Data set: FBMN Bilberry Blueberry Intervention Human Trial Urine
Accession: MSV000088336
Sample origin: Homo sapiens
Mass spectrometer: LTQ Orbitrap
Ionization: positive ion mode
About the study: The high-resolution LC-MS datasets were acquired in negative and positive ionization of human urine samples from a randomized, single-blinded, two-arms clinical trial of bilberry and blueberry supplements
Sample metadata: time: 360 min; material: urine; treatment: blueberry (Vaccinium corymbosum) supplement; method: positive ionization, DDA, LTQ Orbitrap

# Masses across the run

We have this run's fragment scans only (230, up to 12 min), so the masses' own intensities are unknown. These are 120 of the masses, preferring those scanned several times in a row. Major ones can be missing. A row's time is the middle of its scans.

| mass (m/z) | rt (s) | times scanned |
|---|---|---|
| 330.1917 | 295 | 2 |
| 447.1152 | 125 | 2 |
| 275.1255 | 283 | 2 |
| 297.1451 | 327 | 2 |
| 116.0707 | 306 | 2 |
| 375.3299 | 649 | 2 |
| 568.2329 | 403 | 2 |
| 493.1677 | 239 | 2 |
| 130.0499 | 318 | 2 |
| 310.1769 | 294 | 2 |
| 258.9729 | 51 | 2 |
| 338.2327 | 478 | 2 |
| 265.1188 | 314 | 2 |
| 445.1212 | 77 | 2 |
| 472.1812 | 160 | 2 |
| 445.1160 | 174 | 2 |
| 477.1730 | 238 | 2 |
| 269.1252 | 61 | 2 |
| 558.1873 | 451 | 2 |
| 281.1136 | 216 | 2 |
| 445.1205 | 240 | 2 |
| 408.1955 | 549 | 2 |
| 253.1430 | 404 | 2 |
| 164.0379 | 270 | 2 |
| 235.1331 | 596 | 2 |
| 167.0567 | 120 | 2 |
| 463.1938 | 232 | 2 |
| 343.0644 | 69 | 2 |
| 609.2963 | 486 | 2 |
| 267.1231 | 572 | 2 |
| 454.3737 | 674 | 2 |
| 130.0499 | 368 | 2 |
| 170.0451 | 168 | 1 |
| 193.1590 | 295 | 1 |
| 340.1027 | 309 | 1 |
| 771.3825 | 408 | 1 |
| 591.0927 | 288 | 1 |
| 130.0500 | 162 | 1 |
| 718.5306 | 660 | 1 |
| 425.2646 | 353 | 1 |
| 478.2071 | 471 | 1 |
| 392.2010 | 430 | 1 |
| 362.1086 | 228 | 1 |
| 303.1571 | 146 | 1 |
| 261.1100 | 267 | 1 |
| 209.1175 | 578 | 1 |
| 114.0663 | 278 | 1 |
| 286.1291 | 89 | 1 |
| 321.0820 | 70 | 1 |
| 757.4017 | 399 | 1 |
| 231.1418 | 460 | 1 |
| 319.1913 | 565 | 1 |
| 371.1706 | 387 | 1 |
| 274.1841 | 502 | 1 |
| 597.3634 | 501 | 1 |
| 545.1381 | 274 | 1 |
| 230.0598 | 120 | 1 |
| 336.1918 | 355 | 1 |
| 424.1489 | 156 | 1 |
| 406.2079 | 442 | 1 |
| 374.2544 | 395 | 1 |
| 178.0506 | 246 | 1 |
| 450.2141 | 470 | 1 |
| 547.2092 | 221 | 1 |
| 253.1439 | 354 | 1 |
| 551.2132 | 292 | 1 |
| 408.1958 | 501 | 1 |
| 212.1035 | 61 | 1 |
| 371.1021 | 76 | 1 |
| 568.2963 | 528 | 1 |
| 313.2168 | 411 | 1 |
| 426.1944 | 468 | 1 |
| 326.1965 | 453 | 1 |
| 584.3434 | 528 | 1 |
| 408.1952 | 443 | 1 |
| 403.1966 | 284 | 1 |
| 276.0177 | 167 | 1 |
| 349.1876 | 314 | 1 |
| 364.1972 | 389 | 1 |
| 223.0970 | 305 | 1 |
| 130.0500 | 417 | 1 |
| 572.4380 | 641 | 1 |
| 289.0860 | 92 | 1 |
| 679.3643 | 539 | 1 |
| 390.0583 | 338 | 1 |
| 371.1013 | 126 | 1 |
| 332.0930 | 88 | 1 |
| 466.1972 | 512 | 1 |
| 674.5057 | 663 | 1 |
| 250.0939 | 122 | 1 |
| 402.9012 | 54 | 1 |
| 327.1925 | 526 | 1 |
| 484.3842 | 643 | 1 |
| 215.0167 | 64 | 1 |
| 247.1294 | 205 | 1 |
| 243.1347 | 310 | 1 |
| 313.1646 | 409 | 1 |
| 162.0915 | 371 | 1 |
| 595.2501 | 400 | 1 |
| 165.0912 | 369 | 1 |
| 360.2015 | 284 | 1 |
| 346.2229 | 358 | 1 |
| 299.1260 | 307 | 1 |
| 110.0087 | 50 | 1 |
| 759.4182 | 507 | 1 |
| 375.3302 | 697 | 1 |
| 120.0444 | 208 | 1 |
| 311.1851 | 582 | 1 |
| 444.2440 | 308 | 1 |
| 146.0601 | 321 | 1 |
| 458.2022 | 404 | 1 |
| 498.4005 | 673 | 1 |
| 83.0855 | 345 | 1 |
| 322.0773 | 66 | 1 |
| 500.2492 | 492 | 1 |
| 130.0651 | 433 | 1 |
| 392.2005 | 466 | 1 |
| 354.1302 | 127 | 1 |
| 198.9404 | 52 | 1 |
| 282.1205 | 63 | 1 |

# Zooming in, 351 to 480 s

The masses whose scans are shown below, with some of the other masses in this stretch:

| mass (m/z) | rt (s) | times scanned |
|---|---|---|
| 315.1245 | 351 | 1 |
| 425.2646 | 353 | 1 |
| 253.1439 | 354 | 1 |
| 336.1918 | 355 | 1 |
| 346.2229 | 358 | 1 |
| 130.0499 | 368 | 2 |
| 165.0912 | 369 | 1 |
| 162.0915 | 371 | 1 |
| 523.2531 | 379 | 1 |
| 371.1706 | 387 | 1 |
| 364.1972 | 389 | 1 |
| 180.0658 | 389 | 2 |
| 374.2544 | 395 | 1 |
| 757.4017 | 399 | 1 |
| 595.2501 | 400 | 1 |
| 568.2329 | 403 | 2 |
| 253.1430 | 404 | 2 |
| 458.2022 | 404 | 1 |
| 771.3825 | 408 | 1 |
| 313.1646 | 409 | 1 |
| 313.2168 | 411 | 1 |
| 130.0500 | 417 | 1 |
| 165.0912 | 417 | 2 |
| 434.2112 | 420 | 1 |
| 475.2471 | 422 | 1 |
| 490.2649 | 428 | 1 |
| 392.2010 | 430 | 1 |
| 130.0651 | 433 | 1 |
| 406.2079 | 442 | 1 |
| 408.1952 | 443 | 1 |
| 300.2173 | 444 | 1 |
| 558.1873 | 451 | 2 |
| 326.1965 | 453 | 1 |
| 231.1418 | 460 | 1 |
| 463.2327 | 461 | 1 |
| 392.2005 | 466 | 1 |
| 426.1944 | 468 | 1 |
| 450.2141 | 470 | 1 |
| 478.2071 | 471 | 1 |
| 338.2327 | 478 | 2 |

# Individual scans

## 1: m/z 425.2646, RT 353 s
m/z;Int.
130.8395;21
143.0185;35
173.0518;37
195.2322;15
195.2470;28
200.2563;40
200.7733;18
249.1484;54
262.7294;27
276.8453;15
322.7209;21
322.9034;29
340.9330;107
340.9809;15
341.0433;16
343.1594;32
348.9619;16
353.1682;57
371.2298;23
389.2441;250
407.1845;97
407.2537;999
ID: Precursor loses H2O to 407.2537, 2 H2O to 389.2441. Ranked ion formulas (unconfirmed): C20H42O7P+, score 0.29. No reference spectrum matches.

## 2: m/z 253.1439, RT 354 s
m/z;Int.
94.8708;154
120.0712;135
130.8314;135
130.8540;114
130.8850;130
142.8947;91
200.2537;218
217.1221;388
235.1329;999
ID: Ion C14H21O4+, likely [M+H]+ of C14H20O4; structure open. This scan alone may not settle the call.
Annotated peaks: m/z 235.1329 C14H19O3+ (H2O lost); m/z 217.1221 C14H17O2+ (2 H2O lost)

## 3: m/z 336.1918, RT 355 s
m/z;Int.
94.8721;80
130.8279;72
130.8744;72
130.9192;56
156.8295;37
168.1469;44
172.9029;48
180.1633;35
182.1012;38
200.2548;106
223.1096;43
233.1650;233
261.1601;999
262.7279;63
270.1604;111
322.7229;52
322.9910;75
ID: Precursor loses C2H5NO2 to 261.1601. Ranked ion formulas (unconfirmed): C17H26N3O4+, score 0.22. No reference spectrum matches.

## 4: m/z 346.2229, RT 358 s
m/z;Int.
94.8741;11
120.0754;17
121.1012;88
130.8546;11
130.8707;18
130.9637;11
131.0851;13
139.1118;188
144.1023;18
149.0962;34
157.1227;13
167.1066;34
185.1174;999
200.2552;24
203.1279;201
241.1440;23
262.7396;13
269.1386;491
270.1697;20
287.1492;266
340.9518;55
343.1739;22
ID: Ion formula C17H32NO6+; adduct and structure open.
Annotated peaks: m/z 287.1492 C14H23O6+ (C3H9N lost); m/z 269.1386 C14H21O5+; m/z 203.1279 C10H19O4+ (C7H13NO2 lost); m/z 185.1174 C10H17O3+ (C7H15NO3 lost); m/z 139.1118 C9H15O+; m/z 121.1012 C9H13+

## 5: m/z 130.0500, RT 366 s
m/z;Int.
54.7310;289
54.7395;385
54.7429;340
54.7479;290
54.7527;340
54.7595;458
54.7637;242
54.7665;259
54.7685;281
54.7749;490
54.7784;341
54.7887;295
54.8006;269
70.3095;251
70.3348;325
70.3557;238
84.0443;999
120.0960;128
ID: Ion formula C5H8NO3+; adduct and structure open. This scan alone may not settle the call. Much of the strong signal is not assigned to this ion.

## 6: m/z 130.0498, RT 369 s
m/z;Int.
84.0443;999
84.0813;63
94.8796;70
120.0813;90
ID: Ion formula C5H8NO3+; adduct and structure open.
Annotated peaks: m/z 84.0443 C4H6NO+ (CH2O2 lost)
Ranked candidates: glutamic acid, NC(CCC(=O)O)C(=O)O as [M+H-H2O]+ 0.20; Pyroglutamic acid, O=C1CCC(C(=O)O)N1 as [M+H]+ 0.11; 4-hydroxy-2,3-dihydro-1H-pyrrole-2-carboxylic acid, O=C(O)C1CC(O)=CN1 as [M+H]+ 0.07; 3,4-dihydro-2H-1,4-oxazine-3-carboxylic acid, O=C(O)C1COC=CN1 as [M+H]+ 0.07; 1-formylazetidine-2-carboxylic acid, O=CN1CCC1C(=O)O as [M+H]+ 0.06; other 0.49

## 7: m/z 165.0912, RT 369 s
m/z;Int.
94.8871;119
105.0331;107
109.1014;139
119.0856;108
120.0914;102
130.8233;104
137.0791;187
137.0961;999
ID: Ion formula C10H13O2+; adduct and structure open.
Annotated peaks: m/z 137.0961 C9H13O+ (CO lost); m/z 119.0856 C9H11+ (CH2O2 lost); m/z 109.1014 C8H13+ (C2O2 lost); m/z 105.0331 C7H5O+ (C3H8O lost)
Ranked candidates for C10H12O2 [M+H]+: Duroquinone, CC1=C(C)C(=O)C(C)=C(C)C1=O 0.07; Thymoquinone, CC1=CC(=O)C(C(C)C)=CC1=O 0.04; other 0.89

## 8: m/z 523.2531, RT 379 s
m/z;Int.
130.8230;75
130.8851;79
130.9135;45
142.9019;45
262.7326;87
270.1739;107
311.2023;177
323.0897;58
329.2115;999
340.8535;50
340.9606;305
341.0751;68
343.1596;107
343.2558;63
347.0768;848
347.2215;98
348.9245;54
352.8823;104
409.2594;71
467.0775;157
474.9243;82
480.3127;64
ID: Best ion formula, uncertain: C27H39O10+. Much of the strong signal is not assigned to this ion.

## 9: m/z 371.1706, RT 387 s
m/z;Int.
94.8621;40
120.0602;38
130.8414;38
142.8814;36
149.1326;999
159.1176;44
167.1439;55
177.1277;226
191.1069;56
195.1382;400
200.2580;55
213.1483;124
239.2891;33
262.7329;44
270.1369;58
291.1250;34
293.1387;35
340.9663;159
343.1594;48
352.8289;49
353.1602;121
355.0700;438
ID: Best ion formula, uncertain: C18H27O8+. This scan alone may not settle the call.
Annotated peaks: m/z 213.1483 C12H21O3+ (C6H6O5 lost); m/z 195.1382 C12H19O2+ (C6H8O6 lost); m/z 191.1069 C12H15O2+ (C6H12O6 lost); m/z 177.1277 C12H17O+ (C6H10O7 lost); m/z 149.1326 C11H17+

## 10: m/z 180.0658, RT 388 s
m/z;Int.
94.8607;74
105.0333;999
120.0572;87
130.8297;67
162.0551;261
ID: Best ion formula, uncertain: C9H10NO3+.
Annotated peaks: m/z 162.0551 C9H8NO2+ (H2O lost); m/z 105.0333 C7H5O+ (C2H5NO2 lost)

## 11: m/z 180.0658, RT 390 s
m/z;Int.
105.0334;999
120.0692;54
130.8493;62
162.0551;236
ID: Best ion formula, uncertain: C9H10NO3+.
Annotated peaks: m/z 162.0551 C9H8NO2+ (H2O lost); m/z 105.0334 C7H5O+ (C2H5NO2 lost)

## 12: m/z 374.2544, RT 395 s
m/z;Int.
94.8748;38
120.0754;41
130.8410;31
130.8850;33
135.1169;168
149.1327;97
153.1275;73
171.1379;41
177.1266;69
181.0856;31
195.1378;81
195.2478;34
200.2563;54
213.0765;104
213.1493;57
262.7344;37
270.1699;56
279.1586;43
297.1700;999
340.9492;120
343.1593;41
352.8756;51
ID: Best ion formula, uncertain: C19H36NO6+.
Annotated peaks: m/z 297.1700 C16H25O5+; m/z 279.1586 C16H23O4+; m/z 270.1699 C14H24NO4+ (C5H12O2 lost); m/z 195.1378 C12H19O2+ (C7H17NO4 lost); m/z 177.1266 C12H17O+; m/z 171.1379 C10H19O2+; m/z 153.1275 C10H17O+; m/z 149.1327 C11H17+; m/z 135.1169 C10H15+

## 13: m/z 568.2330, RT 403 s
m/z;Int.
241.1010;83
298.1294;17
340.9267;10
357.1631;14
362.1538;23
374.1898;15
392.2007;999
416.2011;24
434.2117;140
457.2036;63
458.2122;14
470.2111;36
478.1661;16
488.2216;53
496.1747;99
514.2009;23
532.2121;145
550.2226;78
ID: The ion is best explained as C34H34NO7+.
Annotated peaks: m/z 550.2226 C34H32NO6+ (H2O lost); m/z 532.2121 C34H30NO5+ (2 H2O lost); m/z 496.1747 C30H26NO6+ (C4H8O lost); m/z 488.2216 C33H30NO3+ (CH4O4 lost); m/z 434.2117 C30H28NO2+ (C4H6O5 lost); m/z 392.2007 C28H26NO+ (C6H8O6 lost); m/z 241.1010 C19H13+

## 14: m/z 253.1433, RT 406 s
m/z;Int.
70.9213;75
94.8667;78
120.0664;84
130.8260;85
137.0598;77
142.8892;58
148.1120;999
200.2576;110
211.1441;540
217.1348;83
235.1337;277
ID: Ion formula C14H21O4+; adduct and structure open. This scan alone may not settle the call. Much of the strong signal is not assigned to this ion.

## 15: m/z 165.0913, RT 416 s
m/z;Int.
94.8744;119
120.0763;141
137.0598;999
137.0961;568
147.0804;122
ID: Ion formula C10H13O2+; adduct and structure open.
Annotated peaks: m/z 147.0804 C10H11O+ (H2O lost); m/z 137.0961 C9H13O+ (CO lost); m/z 137.0598 C8H9O2+ (C2H4 lost)

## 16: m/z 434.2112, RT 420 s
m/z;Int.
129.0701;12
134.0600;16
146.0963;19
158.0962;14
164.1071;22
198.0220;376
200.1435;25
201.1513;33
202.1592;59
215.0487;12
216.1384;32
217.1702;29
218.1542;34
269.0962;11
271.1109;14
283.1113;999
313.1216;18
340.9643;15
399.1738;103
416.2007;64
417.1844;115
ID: Precursor loses NH3 to 417.1844, H2O + NH3 to 399.1738. Ranked ion formulas (unconfirmed): C22H32N3O4S+, score 0.56. The first would be C22H31N3O4S as [M+H]+. If C22H32N3O4S+: fragment formulas: 417.1844 C22H29N2O4S+, 416.2007 C22H30N3O3S+, 399.1738 C22H27N2O3S+, 283.1113 C13H19N2O3S+, 202.1592 C14H20N+, 198.0220 C8H8NO3S+. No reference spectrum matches.

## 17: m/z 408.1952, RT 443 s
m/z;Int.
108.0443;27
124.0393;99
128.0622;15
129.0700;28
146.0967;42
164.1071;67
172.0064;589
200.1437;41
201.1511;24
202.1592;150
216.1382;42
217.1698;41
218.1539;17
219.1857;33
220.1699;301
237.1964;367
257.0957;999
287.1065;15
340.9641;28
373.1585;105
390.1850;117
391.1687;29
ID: Precursor loses H2O to 390.1850, H2O + NH3 to 373.1585. Ranked ion formulas (unconfirmed): C20H30N3O4S+, score 0.69. The first would be C20H29N3O4S as [M+H]+. If C20H30N3O4S+: assigned product ions: 390.1850 C20H28N3O3S+, 373.1585 C20H25N2O3S+, 257.0957 C11H17N2O3S+, 237.1964 C14H25N2O+, 220.1699 C14H22NO+, 217.1698 C14H21N2+, 216.1382 C14H18NO+, 202.1592 C14H20N+, 200.1437 C14H18N+, 172.0064 C6H6NO3S+, 164.1071 C10H14NO+, 146.0967 C10H12N+, 124.0393 C6H6NO2+. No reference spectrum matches.

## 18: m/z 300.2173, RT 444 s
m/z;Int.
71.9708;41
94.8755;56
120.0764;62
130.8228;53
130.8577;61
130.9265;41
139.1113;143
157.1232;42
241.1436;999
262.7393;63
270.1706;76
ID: Best ion formula, uncertain: C16H30NO4+. This scan alone may not settle the call.
Annotated peaks: m/z 241.1436 C13H21O4+ (C3H9N lost); m/z 139.1113 C9H15O+ (C7H15NO3 lost)

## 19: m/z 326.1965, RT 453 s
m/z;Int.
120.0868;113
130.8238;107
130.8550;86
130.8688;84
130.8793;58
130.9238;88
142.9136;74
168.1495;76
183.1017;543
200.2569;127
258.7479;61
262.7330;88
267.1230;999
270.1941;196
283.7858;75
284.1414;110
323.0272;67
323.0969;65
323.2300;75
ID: Best ion formula, uncertain: C17H28NO5+. This scan alone may not settle the call.
Annotated peaks: m/z 267.1230 C14H19O5+ (C3H9N lost); m/z 183.1017 C10H15O3+ (C7H13NO2 lost)

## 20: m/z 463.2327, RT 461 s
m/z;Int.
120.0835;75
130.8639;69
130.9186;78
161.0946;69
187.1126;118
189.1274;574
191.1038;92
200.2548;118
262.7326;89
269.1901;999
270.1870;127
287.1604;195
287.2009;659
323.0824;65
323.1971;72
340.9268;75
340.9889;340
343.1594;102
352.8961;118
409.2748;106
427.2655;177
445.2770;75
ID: Ion C25H35O8+, likely [M+H]+ of C25H34O8; structure open.
Annotated peaks: m/z 287.2009 C19H27O2+ (C6H8O6 lost); m/z 269.1901 C19H25O+ (C6H10O7 lost); m/z 189.1274 C13H17O+
Ranked candidates for C25H34O8 [M+H]+: CC12CCC3C(CC=C4C=C(OC5OC(C(=O)O)C(O)C(O)C5O)CCC43C)C1CCC2=O 0.29; 6-dehydrotestosterone 17-glucosiduronic acid, CC12CCC(=O)C=C1C=CC1C2CCC2(C)C(OC3OC(C(=O)O)C(O)C(O)C3O)CCC12 0.07; other 0.64

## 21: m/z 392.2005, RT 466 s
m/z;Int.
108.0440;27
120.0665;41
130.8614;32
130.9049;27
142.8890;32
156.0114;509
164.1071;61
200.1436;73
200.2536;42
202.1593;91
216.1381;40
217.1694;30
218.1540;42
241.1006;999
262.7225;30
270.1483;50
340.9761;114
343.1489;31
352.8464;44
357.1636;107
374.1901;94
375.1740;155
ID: [M+H]+ of C20H29N3O3S; a weak lead is CC(C)CN(CC(O)C(N)Cc1ccccc1)S(=O)(=O)c1ccc(N)cc1 or something close to it. Likely class: Benzene and substituted derivatives.
Annotated peaks: m/z 375.1740 C20H27N2O3S+ (NH3 lost); m/z 374.1901 C20H28N3O2S+ (H2O lost); m/z 357.1636 C20H25N2O2S+ (H2O + NH3 lost); m/z 270.1483 C17H20NO2+ (C3H10N2OS lost); m/z 241.1006 C11H17N2O2S+ (C9H13NO lost); m/z 218.1540 C14H20NO+ (C6H10N2O2S lost); m/z 216.1381 C14H18NO+ (C6H12N2O2S lost); m/z 202.1593 C14H20N+ (C6H10N2O3S lost); m/z 200.1436 C14H18N+ (C6H12N2O3S lost); m/z 164.1071 C10H14NO+; m/z 156.0114 C6H6NO2S+
Ranked candidates for C20H29N3O3S [M+H]+: CC(C)CN(CC(O)C(N)Cc1ccccc1)S(=O)(=O)c1ccc(N)cc1 0.41; other 0.59

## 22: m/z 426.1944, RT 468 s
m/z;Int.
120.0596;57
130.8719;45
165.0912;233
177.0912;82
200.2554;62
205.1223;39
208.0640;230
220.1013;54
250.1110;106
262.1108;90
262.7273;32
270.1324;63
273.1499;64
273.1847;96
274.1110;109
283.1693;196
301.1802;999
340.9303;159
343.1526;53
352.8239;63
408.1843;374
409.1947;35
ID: Best ion formula, uncertain: C21H32NO6S+.
Annotated peaks: m/z 408.1843 C21H30NO5S+ (H2O lost); m/z 343.1526 C20H23O5+; m/z 301.1802 C19H25O3+ (C2H7NO3S lost); m/z 283.1693 C19H23O2+; m/z 274.1110 C12H20NO4S+ (C9H12O2 lost); m/z 273.1847 C18H25O2+ (C3H7NO4S lost); m/z 270.1324 C13H20NO5+ (C8H12OS lost); m/z 262.1108 C11H20NO4S+ (C10H12O2 lost); m/z 250.1110 C10H20NO4S+ (C11H12O2 lost); m/z 208.0640 C7H14NO4S+; m/z 177.0912 C11H13O2+; m/z 165.0912 C10H13O2+

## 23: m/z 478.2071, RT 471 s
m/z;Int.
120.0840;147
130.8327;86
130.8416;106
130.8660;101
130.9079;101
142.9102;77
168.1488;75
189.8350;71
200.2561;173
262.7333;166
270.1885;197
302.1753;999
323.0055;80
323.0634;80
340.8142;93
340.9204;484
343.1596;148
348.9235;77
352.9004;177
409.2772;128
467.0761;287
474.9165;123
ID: Best ion formula, uncertain: C24H32NO9+. This scan alone may not settle the call. Much of the strong signal is not assigned to this ion.

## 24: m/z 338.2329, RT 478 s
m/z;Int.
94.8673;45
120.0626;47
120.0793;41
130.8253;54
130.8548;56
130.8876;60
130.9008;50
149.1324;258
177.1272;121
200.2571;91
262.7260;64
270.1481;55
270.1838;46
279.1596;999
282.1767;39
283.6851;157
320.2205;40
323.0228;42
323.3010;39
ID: Best ion formula, uncertain: C19H32NO4+. This scan alone may not settle the call.

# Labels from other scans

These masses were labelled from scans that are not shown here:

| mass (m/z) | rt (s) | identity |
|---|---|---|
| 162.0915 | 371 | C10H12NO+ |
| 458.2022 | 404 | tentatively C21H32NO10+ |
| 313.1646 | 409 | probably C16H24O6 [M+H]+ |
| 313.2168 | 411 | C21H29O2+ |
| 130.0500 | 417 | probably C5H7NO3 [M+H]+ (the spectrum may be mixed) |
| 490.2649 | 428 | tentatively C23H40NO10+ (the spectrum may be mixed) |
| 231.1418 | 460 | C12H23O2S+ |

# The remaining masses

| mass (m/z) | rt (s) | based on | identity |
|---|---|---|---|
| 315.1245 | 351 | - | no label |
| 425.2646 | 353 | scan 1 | no label |
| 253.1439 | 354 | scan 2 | probably C14H20O4 [M+H]+ |
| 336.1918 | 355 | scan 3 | no label |
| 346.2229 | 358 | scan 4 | C17H32NO6+ |
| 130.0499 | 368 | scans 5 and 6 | probably C5H8NO3+ (the spectrum may be mixed) |
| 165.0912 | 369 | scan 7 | C10H13O2+ |
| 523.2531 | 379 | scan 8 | tentatively C27H39O10+ (the spectrum may be mixed) |
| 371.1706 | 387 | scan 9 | tentatively C18H27O8+ |
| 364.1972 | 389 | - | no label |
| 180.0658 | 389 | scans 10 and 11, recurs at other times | tentatively C9H10NO3+ (perhaps background, or a peak's tail) |
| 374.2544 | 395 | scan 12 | tentatively C19H36NO6+ |
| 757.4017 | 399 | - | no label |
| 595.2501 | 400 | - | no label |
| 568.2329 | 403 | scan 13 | C34H34NO7+ |
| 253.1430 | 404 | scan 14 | probably C14H21O4+ (the spectrum may be mixed) |
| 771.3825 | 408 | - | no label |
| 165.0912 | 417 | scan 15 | C10H13O2+ |
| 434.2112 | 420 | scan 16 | no label |
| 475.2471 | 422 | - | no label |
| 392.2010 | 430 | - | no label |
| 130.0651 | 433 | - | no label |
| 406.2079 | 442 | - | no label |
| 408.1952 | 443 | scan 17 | no label |
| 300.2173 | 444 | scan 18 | tentatively C16H30NO4+ |
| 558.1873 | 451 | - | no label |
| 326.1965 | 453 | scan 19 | tentatively C17H28NO5+ |
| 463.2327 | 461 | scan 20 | probably C25H34O8 [M+H]+ |
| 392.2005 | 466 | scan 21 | tentatively CC(C)CN(CC(O)C(N)Cc1ccccc1)S(=O)(=O)c1ccc(N)cc1 or an isomer, C20H29N3O3S [M+H]+ |
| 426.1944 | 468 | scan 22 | tentatively C21H32NO6S+ |
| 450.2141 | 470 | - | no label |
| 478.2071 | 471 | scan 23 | tentatively C24H32NO9+ (the spectrum may be mixed) |
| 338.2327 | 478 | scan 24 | tentatively C19H32NO4+ |